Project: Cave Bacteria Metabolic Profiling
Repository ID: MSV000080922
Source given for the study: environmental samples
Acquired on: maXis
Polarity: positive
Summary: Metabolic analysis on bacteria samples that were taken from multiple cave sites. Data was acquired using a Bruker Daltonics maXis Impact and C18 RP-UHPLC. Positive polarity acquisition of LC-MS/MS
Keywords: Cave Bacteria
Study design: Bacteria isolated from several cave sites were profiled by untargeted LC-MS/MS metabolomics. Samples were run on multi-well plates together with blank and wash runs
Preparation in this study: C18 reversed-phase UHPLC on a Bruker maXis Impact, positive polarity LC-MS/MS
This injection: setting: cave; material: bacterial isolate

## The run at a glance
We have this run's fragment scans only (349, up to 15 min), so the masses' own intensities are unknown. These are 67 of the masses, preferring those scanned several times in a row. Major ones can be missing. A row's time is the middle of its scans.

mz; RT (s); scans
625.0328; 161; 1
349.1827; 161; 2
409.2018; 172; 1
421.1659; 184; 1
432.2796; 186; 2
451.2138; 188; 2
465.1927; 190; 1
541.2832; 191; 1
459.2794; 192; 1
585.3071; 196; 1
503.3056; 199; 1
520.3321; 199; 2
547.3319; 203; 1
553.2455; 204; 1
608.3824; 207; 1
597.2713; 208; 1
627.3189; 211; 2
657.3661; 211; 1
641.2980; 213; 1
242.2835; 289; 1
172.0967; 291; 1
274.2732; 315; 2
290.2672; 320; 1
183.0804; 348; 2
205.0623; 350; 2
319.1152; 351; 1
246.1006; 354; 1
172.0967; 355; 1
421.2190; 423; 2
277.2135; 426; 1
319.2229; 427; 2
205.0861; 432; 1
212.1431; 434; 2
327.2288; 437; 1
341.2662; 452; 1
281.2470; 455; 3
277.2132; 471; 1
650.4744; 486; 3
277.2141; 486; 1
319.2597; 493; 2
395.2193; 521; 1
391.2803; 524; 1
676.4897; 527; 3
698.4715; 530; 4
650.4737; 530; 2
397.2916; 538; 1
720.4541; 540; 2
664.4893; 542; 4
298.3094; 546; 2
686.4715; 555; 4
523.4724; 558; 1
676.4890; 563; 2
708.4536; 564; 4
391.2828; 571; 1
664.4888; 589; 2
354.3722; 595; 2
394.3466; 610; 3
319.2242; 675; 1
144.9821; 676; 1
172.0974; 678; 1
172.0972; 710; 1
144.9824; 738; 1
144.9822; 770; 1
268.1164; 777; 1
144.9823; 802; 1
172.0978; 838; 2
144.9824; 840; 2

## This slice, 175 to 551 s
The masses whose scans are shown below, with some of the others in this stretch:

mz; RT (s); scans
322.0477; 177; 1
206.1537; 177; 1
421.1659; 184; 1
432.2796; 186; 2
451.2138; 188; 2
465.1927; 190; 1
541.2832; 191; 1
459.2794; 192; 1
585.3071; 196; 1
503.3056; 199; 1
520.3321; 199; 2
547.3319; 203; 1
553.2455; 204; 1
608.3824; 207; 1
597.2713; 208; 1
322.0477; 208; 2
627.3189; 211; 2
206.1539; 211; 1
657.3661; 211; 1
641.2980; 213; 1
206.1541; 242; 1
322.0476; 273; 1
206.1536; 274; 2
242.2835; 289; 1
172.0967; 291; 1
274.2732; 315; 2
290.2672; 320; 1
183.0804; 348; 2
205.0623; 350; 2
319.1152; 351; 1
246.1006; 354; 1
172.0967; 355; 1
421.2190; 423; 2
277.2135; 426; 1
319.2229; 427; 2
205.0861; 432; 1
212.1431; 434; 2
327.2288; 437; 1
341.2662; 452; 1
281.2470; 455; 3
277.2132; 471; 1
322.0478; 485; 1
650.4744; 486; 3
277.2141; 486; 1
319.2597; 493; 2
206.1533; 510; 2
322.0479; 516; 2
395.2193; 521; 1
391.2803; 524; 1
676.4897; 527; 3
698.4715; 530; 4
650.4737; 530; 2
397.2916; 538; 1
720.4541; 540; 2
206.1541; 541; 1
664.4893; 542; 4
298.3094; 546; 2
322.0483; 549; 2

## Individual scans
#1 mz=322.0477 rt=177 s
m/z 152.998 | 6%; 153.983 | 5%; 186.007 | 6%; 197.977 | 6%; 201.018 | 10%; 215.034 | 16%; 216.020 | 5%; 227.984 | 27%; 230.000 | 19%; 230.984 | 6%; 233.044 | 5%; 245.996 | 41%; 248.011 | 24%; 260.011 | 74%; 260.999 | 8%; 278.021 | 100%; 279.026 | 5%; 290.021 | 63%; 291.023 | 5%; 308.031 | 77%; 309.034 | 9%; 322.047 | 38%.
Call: Neutral losses: CH4O to 290.021. Candidate ion formulas, none certain: C13H12N3O5S+ 0.18. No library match.

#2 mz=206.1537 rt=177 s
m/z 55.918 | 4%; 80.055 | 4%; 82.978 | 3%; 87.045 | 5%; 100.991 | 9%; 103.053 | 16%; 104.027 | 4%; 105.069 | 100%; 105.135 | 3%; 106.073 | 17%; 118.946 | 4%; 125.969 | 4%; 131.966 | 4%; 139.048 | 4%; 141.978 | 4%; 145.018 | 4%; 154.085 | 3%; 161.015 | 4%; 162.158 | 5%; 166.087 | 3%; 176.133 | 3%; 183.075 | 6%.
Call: Composition C13H20NO+; not identified further. A better scan would help confirm this. Confidence 0.98.
Fragment ions:
105.069 C8H9+ loss of C5H11NO
103.053 C8H7+ loss of C5H13NO

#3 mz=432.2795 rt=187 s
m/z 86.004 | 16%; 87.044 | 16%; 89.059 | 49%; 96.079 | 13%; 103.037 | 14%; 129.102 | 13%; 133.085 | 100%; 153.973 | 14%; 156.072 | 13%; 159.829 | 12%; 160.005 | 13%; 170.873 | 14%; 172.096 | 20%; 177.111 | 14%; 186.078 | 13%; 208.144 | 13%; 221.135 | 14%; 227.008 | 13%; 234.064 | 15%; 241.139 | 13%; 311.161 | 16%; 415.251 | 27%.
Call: Composition C18H42NO10+; not identified further. A better scan would help confirm this. Confidence 0.91.
Fragment ions:
415.251 C18H39O10+ loss of NH3
221.135 C17H17+
186.078 C8H12NO4+
177.111 C8H17O4+
172.096 C8H14NO3+
133.085 C6H13O3+
96.079 C6H10N+
89.059 C4H9O2+
87.044 C4H7O2+

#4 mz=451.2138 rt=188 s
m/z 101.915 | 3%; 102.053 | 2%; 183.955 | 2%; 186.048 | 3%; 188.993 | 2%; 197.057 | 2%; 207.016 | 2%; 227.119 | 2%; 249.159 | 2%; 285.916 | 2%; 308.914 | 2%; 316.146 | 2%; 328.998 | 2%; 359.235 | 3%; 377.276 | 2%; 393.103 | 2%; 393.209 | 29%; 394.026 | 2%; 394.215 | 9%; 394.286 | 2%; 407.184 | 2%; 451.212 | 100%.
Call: Low-mass fragments fit 102.053 C4H8NO2+. No formula scored well. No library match.

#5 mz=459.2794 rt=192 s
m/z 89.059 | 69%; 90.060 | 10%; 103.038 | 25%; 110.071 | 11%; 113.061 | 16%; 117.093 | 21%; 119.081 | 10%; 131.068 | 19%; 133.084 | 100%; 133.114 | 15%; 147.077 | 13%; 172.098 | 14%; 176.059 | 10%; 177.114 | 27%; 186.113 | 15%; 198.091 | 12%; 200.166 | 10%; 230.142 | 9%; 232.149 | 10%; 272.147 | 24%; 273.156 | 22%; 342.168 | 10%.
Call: Likely decaethylene glycol, OCCOCCOCCOCCOCCOCCOCCOCCOCCOCCO (C20H42O11, [M+H]+). Confidence 0.83.
Fragment ions:
177.114 C8H17O4+ (piece *CCOCCOCCOCCO)
133.084 C6H13O3+ (piece *CCOCCOCCO)
131.068 C6H11O3+
117.093 C6H13O2+
113.061 C6H9O2+
103.038 C4H7O3+
89.059 C4H9O2+ (piece *CCOCCO)
Candidates for C20H42O11 [M+H]+, with the chance of each:
decaethylene glycol, OCCOCCOCCOCCOCCOCCOCCOCCOCCOCCO, p=0.83
other, p=0.17

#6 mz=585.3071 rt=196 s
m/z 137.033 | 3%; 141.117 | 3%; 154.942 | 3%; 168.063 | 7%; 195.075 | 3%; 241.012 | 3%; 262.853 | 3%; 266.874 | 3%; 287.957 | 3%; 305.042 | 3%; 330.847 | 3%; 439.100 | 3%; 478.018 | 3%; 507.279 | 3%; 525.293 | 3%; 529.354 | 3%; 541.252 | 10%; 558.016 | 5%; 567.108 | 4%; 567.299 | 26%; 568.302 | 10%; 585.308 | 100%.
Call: Neutral losses: H2O to 567.299. Candidate ion formulas, none certain: C34H41N4O5+ 0.15. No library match.

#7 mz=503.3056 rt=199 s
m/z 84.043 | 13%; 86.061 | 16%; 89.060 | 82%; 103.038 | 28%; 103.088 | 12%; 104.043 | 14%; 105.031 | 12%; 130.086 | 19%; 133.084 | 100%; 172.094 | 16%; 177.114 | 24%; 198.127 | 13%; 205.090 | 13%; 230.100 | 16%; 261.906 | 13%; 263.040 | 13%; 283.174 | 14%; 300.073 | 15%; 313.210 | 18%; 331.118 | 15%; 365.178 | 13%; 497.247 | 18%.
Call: Composition C22H47O12+; not identified further. A better scan would help confirm this. Some main peaks are unassigned, so the spectrum may be mixed.

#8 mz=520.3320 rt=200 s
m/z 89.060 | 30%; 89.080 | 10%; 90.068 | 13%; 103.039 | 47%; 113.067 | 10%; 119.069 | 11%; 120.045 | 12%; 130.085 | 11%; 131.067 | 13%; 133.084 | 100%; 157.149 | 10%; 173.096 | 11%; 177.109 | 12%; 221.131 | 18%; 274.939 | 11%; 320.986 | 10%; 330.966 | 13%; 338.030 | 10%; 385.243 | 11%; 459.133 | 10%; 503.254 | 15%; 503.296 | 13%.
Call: Ion formula probably C22H50NO12+.

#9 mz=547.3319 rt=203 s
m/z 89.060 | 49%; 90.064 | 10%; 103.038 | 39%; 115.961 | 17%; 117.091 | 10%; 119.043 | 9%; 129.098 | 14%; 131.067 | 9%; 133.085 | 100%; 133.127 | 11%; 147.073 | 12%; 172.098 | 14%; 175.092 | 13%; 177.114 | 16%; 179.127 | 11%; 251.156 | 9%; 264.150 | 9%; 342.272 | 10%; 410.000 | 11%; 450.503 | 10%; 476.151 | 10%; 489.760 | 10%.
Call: Likely dodecaethylene glycol, OCCOCCOCCOCCOCCOCCOCCOCCOCCOCCOCCOCCO (C24H50O13, [M+H]+). Confidence 0.83.
Fragment ions:
179.127 C8H19O4+ (piece *CCOCCOCCOCCO)
133.085 C6H13O3+ (piece *CCOCCOCCO)
117.091 C6H13O2+
103.038 C4H7O3+
89.060 C4H9O2+ (piece *CCOCCO)
Candidates for C24H50O13 [M+H]+, with the chance of each:
dodecaethylene glycol, OCCOCCOCCOCCOCCOCCOCCOCCOCCOCCOCCOCCO, p=0.83
OCCOCCOCCOCCOCCOCCCCOCCOCCOCCOCCOCCOO, p=0.06
COC(COCCOCCOCCOCCOCCOCCOCCOCCOCCOCCO)OC, p=0.03
other, p=0.08

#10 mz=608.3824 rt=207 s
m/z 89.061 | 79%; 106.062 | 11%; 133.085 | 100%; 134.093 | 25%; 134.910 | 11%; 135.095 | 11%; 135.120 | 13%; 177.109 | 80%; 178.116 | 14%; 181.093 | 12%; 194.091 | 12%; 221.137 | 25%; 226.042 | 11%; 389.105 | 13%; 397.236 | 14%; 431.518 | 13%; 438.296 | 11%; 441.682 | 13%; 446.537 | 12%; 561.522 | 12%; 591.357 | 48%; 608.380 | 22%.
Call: Likely HO-PEG13-OH, OCCOCCOCCOCCOCCOCCOCCOCCOCCOCCOCCOCCOCCO (C26H54O14, [M+NH4]+). Confidence 0.85. Likely class: Organooxygen compounds.
Fragment ions:
608.380 C26H58NO14+ precursor
591.357 C26H55O14+ loss of NH3
221.137 C10H21O5+ (piece *CCOCCOCCOCCOCCO)
133.085 C6H13O3+ (piece *CCOCCOCCO)
89.061 C4H9O2+ (piece *CCOCCO)
Candidates for C26H54O14 [M+NH4]+, with the chance of each:
HO-PEG13-OH, OCCOCCOCCOCCOCCOCCOCCOCCOCCOCCOCCOCCOCCO, p=0.85
other, p=0.15

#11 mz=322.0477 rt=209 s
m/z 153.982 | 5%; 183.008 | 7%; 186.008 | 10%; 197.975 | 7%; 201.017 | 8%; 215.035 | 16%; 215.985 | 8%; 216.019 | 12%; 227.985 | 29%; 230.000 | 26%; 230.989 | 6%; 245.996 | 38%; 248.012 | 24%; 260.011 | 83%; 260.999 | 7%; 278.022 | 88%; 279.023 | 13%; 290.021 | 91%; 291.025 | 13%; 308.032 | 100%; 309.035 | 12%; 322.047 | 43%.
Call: Neutral losses: CH4O to 290.021. Candidate ion formulas, none certain: C13H12N3O5S+ 0.17. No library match.

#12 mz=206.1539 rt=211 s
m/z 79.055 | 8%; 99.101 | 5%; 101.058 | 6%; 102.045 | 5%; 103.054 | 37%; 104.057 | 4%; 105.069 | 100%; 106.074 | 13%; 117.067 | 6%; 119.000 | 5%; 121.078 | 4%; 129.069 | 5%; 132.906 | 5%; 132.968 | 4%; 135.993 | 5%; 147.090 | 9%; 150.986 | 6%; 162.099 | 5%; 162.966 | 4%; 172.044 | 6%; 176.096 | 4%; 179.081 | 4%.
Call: Ion formula probably C13H20NO+. Confidence 0.83.
Fragment ions:
129.069 C10H9+
105.069 C8H9+ loss of C5H11NO
103.054 C8H7+ loss of C5H13NO
79.055 C6H7+ loss of C7H13NO

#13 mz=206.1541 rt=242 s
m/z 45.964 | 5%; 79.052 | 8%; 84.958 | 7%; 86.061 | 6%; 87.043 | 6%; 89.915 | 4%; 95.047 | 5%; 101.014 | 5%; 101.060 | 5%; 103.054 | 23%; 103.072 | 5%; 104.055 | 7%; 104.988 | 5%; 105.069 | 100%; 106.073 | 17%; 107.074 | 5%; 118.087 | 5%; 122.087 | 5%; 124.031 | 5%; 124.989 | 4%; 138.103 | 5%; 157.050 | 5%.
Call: Composition C13H20NO+; not identified further. A better scan would help confirm this. Confidence 0.98.
Fragment ions:
105.069 C8H9+ loss of C5H11NO
103.054 C8H7+ loss of C5H13NO
86.061 C4H8NO+ loss of C9H12

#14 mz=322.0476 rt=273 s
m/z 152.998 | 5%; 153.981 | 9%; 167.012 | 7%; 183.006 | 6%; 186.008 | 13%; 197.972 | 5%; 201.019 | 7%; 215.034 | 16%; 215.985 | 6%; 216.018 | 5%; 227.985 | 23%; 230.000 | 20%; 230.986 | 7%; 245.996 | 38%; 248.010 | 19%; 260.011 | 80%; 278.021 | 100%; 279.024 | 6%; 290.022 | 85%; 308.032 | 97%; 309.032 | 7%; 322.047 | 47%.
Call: Neutral losses: CH4O to 290.022. Candidate ion formulas, none certain: C15H13ClNO5+ 0.13. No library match.

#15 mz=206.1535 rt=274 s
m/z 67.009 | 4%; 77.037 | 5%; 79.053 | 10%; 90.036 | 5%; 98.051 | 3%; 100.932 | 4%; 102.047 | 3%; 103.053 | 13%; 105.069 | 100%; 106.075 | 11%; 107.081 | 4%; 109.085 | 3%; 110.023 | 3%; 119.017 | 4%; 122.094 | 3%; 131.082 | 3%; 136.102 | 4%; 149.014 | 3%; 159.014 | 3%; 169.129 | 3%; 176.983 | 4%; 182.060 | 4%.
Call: Composition C13H20NO+; not identified further. A better scan would help confirm this. Confidence 0.98.
Fragment ions:
105.069 C8H9+ loss of C5H11NO
103.053 C8H7+ loss of C5H13NO
90.036 C6H4N+ loss of C7H16O
79.053 C6H7+ loss of C7H13NO
77.037 C6H5+ loss of C7H15NO

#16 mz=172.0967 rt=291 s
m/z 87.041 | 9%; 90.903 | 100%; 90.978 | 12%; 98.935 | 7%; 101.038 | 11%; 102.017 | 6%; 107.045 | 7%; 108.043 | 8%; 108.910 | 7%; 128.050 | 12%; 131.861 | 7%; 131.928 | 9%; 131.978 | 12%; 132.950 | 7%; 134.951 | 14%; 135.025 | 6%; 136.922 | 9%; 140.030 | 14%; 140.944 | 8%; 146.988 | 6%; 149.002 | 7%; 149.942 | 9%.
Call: Ion formula probably C8H14NO3+. Another ion of the same compound would help confirm this. Some main peaks are unassigned, so the spectrum may be mixed.

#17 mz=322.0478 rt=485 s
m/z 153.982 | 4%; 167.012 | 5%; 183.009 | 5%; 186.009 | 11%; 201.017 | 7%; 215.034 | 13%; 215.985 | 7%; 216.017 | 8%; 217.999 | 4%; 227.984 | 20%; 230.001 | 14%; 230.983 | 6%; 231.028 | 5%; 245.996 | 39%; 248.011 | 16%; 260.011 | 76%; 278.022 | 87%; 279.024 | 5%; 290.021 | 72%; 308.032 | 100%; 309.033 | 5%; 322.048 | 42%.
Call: Neutral losses: CH4O to 290.021. Candidate ion formulas, none certain: C13H12N3O5S+ 0.47. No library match.

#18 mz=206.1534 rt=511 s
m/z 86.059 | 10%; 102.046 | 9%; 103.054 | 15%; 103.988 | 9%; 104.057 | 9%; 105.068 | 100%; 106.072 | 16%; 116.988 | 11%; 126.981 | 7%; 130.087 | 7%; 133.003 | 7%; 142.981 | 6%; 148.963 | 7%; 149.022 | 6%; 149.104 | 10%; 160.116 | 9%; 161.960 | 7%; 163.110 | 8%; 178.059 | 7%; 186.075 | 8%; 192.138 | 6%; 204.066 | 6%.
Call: C13H20NO+; most likely C13H19NO as [M+H]+. No structure assigned. Confidence 0.82.
Fragment ions:
192.138 C12H18NO+ loss of CH2
163.110 C11H15O+ loss of C2H5N
105.068 C8H9+ loss of C5H11NO
103.054 C8H7+ loss of C5H13NO
86.059 C4H8NO+ loss of C9H12

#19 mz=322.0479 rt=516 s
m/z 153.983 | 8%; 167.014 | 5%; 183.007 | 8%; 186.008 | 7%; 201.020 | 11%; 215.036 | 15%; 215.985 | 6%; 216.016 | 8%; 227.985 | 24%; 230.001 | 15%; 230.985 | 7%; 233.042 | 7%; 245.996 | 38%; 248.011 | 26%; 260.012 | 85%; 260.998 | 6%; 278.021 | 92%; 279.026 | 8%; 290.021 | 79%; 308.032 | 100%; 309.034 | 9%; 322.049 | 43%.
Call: Neutral losses: CH4O to 290.021. Candidate ion formulas, none certain: C13H12N3O5S+ 0.45; C15H13ClNO5+ 0.08. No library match.

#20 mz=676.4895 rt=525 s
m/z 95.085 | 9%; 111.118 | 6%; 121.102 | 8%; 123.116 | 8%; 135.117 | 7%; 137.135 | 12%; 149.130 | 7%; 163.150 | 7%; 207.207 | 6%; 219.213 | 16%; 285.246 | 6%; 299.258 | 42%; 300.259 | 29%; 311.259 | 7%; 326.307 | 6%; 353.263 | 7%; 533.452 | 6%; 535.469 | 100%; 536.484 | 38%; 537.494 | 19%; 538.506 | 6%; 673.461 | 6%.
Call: [M+H]+ of PE 31:1, C36H70NO8P (rule-based lipid annotation).
Fragment ions:
537.494 C34H65O4+ loss of C2H6NO4P
536.484 C30H67NO4P+ loss of C6H4O4
535.469 C34H63O4+ loss of C2H8NO4P
326.307 C20H40NO2+
311.259 C19H35O3+
299.258 C18H35O3+
219.213 C16H27+
163.150 C12H19+
135.117 C10H15+
123.116 C9H15+
121.102 C9H13+
111.118 C8H15+
95.085 C7H11+

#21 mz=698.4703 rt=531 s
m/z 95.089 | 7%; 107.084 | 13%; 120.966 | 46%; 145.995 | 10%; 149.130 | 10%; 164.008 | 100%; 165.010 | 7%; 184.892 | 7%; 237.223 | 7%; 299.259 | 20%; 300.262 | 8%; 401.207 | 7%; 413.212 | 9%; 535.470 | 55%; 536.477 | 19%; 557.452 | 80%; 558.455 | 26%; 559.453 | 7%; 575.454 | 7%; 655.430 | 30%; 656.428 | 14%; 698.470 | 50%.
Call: Elutes with scan 20, and together they fit one molecule, C36H70NO8P, as [M+H]+ there and [M+Na]+ here. That would make the ion C36H70NNaO8P+.
Fragment ions:
698.470 C36H70NNaO8P+ precursor
656.428 C33H64NNaO8P+ loss of C3H6
655.430 C34H65NaO8P+ loss of C2H5N
557.452 C34H62NaO4+ loss of C2H8NO4P
299.259 C18H35O3+
237.223 C16H29O+
164.008 C2H8NNaO4P+

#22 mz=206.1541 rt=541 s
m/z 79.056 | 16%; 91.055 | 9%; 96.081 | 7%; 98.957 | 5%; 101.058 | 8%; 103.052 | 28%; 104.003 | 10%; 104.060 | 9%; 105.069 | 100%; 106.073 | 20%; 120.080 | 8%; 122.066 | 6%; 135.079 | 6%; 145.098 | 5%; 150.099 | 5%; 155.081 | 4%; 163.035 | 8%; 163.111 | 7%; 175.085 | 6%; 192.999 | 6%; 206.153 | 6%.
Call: Composition C13H20NO+; not identified further. A better scan would help confirm this. Confidence 0.98.
Fragment ions:
206.153 C13H20NO+ precursor
163.111 C11H15O+ loss of C2H5N
135.079 C9H11O+ loss of C4H9N
120.080 C8H10N+ loss of C5H10O
105.069 C8H9+ loss of C5H11NO
96.081 C6H10N+ loss of C7H10O
91.055 C7H7+ loss of C6H13NO
79.056 C6H7+ loss of C7H13NO

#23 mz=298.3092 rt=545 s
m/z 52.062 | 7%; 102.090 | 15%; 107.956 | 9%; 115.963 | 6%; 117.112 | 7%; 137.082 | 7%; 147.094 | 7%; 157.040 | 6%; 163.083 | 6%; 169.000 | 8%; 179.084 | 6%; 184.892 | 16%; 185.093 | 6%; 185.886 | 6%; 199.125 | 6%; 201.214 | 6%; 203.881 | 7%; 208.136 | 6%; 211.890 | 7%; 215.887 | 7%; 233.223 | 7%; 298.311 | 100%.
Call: Ion formula probably C19H40NO+. A better scan would help confirm this.

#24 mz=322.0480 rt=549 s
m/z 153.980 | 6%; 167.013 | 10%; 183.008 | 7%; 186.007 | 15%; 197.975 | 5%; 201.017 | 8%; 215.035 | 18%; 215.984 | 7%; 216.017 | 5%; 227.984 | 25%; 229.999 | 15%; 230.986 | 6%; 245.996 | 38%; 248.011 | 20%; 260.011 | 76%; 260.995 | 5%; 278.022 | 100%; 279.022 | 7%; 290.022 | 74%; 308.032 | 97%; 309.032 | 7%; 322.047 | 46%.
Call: Neutral losses: CH4O to 290.022. Candidate ion formulas, none certain: C13H12N3O5S+ 0.47. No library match.

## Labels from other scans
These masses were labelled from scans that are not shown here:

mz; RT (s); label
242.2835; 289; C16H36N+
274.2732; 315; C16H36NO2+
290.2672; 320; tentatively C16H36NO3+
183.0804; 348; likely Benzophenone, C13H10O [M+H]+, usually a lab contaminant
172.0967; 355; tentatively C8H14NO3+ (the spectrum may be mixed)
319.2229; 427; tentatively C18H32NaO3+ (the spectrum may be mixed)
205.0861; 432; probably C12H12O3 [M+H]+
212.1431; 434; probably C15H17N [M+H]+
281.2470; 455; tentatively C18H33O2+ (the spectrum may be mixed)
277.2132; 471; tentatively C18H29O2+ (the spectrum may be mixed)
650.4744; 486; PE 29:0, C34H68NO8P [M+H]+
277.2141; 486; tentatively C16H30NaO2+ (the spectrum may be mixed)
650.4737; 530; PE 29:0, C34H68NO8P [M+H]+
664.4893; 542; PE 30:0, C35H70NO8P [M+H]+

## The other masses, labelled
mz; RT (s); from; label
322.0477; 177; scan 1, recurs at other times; no label (perhaps background, or a peak's tail)
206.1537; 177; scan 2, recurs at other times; probably C13H20NO+ (perhaps background, or a peak's tail)
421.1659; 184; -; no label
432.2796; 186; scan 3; probably C18H42NO10+
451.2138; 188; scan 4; no label
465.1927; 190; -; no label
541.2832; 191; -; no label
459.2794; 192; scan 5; likely decaethylene glycol, C20H42O11 [M+H]+, usually a lab contaminant
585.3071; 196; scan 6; no label
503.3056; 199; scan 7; probably C22H47O12+ (the spectrum may be mixed)
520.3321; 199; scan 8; tentatively C22H50NO12+
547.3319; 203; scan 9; likely dodecaethylene glycol, C24H50O13 [M+H]+, usually a lab contaminant
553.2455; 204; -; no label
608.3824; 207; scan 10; likely HO-PEG13-OH, C26H54O14 [M+NH4]+, usually a lab contaminant
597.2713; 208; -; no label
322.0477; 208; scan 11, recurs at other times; no label (perhaps background, or a peak's tail)
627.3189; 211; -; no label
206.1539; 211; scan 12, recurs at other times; tentatively C13H20NO+ (perhaps background, or a peak's tail)
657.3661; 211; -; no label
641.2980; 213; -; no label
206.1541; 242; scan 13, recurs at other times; probably C13H20NO+ (perhaps background, or a peak's tail)
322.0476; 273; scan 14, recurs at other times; no label (perhaps background, or a peak's tail)
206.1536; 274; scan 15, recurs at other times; probably C13H20NO+ (perhaps background, or a peak's tail)
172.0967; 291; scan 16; tentatively C8H14NO3+ (the spectrum may be mixed)
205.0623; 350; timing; probably [M+Na]+ of the molecule that gives 183.0804 (likely Benzophenone), usually a lab contaminant
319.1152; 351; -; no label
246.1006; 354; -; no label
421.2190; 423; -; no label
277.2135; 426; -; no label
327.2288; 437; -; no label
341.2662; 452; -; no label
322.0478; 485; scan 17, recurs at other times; no label (perhaps background, or a peak's tail)
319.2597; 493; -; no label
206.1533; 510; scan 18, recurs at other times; probably C13H19NO [M+H]+ (perhaps background, or a peak's tail)
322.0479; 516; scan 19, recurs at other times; no label (perhaps background, or a peak's tail)
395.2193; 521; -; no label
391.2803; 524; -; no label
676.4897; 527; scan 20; PE 31:1, C36H70NO8P [M+H]+
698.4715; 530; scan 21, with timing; probably [M+Na]+ of the molecule that gives 676.4897 (PE 31:1)
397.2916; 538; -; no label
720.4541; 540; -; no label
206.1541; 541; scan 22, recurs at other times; probably C13H20NO+ (perhaps background, or a peak's tail)
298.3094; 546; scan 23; tentatively C19H40NO+
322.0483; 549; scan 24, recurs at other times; no label (perhaps background, or a peak's tail)

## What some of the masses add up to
- At 348 s, 2 masses probably come from one molecule, likely Benzophenone (C13H10O), usually a lab contaminant: 183.0804 [M+H]+ and 205.0623 [M+Na]+.
- At 527 s, 2 masses probably come from one molecule, PE 31:1 (C36H70NO8P): 676.4897 [M+H]+ and 698.4715 [M+Na]+.